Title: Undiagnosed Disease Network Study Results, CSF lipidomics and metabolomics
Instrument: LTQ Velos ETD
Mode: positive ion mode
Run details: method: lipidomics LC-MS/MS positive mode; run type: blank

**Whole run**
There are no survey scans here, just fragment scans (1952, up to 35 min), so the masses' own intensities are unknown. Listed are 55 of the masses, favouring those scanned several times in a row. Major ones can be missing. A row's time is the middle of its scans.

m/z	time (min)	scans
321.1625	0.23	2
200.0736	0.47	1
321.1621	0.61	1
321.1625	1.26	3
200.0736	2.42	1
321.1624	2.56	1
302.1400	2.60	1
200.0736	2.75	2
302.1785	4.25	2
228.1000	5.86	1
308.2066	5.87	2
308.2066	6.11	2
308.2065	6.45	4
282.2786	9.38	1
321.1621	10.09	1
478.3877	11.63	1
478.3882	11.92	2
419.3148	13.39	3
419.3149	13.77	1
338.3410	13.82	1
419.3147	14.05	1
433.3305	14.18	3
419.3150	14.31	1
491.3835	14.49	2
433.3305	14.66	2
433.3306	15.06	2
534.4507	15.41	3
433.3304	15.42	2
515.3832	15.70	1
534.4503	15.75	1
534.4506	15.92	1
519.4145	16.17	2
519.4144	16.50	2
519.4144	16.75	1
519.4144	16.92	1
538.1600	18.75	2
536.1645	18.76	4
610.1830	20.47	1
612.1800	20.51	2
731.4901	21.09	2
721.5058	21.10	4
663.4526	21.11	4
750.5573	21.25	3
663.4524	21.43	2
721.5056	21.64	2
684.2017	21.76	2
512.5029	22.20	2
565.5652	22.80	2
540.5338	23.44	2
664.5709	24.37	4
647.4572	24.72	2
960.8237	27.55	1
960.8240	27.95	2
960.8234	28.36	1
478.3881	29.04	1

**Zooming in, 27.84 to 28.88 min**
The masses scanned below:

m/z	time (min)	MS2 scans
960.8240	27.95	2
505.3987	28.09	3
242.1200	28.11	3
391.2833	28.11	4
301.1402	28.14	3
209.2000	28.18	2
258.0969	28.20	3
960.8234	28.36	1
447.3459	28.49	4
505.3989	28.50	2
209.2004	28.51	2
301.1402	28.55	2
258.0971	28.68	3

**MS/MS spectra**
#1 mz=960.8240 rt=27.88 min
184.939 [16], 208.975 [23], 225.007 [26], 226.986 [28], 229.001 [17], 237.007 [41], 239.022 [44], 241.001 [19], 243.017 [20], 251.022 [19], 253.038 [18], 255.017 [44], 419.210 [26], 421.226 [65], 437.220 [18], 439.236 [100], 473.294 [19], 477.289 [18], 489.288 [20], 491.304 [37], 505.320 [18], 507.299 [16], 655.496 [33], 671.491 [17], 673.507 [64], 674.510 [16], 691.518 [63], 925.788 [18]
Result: Neutral losses: H2O + NH3 to 925.788. No formula scored well. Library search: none.

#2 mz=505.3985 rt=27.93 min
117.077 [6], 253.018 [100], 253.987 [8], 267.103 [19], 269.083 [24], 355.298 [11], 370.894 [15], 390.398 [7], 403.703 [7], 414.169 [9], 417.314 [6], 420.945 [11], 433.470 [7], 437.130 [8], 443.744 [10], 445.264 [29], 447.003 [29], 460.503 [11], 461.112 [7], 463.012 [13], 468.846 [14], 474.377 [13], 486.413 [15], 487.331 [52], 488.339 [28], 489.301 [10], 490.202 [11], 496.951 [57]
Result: Tentative composition C30H53N2O4+. A better scan would help confirm this.

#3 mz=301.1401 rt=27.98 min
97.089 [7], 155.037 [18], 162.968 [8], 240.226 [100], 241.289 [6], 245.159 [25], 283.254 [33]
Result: Ion formula C16H22NaO4+; adduct and structure open. This ion alone may not settle the call.

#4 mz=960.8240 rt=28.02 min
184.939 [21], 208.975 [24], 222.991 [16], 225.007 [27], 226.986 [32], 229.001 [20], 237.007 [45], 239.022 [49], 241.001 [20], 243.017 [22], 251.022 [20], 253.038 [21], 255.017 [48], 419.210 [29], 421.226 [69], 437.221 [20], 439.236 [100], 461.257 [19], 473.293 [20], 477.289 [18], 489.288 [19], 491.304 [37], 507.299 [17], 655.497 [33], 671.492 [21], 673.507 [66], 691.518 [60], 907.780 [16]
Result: No formula scored well. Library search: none.

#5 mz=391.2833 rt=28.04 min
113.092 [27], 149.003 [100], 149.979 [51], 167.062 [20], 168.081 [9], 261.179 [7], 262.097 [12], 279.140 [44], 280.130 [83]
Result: Tentative composition C24H39O4+. A better scan would help confirm this. Much of the strong signal is not assigned to this ion.

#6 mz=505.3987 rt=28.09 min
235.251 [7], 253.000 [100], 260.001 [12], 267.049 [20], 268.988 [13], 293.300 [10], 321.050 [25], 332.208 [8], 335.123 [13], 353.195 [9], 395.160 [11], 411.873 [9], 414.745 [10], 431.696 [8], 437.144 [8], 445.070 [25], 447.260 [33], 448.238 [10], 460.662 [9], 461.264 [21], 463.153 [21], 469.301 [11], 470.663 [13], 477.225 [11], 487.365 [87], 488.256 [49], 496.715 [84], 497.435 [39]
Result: Tentative composition C30H53N2O4+. A better scan would help confirm this.

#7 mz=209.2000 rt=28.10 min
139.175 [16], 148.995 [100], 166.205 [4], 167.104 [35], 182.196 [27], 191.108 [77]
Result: Ion formula C13H25N2+; adduct and structure open. A better scan would help confirm this. Much of the strong signal is not assigned to this ion.

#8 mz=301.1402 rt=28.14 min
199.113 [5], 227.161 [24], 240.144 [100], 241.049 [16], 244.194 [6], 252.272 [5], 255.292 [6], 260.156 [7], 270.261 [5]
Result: Ion formula C16H22NaO4+; adduct and structure open. This ion alone may not settle the call.

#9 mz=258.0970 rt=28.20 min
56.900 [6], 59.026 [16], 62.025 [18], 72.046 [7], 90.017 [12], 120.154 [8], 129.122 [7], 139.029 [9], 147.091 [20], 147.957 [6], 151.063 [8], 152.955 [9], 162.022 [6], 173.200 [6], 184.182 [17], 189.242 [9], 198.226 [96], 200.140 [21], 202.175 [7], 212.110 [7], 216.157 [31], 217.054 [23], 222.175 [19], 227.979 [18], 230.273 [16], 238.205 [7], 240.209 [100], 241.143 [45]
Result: By mass alone: 72.046 C3H6NO+. No formula scored well. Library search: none.

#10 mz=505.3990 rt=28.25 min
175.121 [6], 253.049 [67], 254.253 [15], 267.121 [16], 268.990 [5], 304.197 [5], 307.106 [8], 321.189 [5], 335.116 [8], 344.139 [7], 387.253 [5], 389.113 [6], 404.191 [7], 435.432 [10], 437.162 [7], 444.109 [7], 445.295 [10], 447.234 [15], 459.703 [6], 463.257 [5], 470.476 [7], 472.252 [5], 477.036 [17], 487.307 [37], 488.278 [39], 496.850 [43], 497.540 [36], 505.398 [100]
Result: Tentative composition C30H53N2O4+. A better scan would help confirm this.

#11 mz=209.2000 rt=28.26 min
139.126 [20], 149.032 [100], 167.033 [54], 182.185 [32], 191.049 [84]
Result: Ion formula C13H25N2+; adduct and structure open. A better scan would help confirm this. Much of the strong signal is not assigned to this ion.

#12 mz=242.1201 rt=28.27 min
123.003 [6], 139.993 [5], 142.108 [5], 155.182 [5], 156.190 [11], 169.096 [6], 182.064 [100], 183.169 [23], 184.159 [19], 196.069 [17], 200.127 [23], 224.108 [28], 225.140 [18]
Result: Ranked ion formulas (unconfirmed): C12H20NO2S+, score 0.08. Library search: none.

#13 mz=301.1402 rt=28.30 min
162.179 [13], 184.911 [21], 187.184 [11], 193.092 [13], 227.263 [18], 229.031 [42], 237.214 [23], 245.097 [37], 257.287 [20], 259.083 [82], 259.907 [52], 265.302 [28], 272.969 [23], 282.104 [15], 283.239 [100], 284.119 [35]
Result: Ion formula C16H22NaO4+; adduct and structure open. This ion alone may not settle the call.

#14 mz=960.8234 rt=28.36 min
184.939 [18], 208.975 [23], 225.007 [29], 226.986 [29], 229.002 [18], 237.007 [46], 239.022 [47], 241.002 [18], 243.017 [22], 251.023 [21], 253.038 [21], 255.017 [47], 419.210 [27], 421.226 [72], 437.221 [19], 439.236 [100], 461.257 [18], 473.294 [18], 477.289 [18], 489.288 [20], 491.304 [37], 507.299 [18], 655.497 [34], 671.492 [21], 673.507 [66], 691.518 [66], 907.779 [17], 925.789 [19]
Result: Neutral losses: H2O + NH3 to 925.789. No formula scored well. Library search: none.

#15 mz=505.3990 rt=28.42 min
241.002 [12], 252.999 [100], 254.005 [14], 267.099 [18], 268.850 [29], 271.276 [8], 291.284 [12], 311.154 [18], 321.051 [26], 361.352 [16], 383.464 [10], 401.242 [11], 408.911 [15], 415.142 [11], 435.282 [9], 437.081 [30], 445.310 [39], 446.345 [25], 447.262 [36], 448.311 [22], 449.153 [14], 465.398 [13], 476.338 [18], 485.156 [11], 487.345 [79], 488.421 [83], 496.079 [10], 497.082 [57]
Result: Tentative composition C30H53N2O4+. A better scan would help confirm this. Much of the strong signal is not assigned to this ion.

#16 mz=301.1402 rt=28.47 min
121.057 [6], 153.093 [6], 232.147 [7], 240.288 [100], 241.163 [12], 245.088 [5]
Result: Ion formula C16H22NaO4+; adduct and structure open. This ion alone may not settle the call.

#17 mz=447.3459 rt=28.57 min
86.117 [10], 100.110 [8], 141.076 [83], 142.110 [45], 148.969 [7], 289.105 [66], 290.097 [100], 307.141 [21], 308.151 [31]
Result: Tentative composition C28H47O4+. A better scan would help confirm this. Much of the strong signal is not assigned to this ion.

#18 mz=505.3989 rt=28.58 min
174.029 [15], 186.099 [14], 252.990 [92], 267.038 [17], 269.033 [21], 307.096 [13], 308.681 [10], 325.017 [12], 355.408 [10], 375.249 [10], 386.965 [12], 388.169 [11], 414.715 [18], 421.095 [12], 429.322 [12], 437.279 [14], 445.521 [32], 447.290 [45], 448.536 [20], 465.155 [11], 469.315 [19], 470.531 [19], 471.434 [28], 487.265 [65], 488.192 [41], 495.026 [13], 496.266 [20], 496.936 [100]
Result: Tentative composition C30H53N2O4+. A better scan would help confirm this. Much of the strong signal is not assigned to this ion.

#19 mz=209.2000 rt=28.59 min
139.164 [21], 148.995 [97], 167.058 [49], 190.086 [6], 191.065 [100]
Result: Ion formula C13H25N2+; adduct and structure open. A better scan would help confirm this. Much of the strong signal is not assigned to this ion.

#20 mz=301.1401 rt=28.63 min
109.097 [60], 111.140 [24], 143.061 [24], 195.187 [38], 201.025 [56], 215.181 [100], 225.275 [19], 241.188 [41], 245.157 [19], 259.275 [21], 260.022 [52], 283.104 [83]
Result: Tentative composition C16H22NaO4+. A better scan would help confirm this.

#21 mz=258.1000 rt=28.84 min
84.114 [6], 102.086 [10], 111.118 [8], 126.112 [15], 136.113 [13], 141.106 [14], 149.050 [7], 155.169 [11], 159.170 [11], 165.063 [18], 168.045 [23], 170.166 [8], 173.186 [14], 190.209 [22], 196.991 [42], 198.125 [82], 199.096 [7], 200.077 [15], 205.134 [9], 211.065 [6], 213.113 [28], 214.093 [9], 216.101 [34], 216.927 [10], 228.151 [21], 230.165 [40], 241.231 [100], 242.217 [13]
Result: By mass alone: 136.113 C9H14N+, 111.118 C8H15+. No formula scored well. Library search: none.

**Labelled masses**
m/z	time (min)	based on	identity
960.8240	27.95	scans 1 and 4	unknown
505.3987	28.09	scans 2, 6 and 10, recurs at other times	tentatively C30H53N2O4+ (perhaps background, or a peak's tail)
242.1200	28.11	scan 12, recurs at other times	unknown (perhaps background, or a peak's tail)
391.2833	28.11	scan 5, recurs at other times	tentatively C24H39O4+ (the spectrum may be mixed) (perhaps background, or a peak's tail)
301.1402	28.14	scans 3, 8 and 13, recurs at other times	probably C16H22NaO4+ (perhaps background, or a peak's tail)
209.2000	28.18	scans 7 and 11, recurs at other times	probably C13H25N2+ (the spectrum may be mixed) (perhaps background, or a peak's tail)
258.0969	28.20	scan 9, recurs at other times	unknown (perhaps background, or a peak's tail)
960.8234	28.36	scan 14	unknown
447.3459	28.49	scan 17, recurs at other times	tentatively C28H47O4+ (the spectrum may be mixed) (perhaps background, or a peak's tail)
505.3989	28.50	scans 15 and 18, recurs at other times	tentatively C30H53N2O4+ (the spectrum may be mixed) (perhaps background, or a peak's tail)
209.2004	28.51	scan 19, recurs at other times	probably C13H25N2+ (the spectrum may be mixed) (perhaps background, or a peak's tail)
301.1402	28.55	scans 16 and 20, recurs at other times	probably C16H22NaO4+ (perhaps background, or a peak's tail)
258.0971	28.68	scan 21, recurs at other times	unknown (perhaps background, or a peak's tail)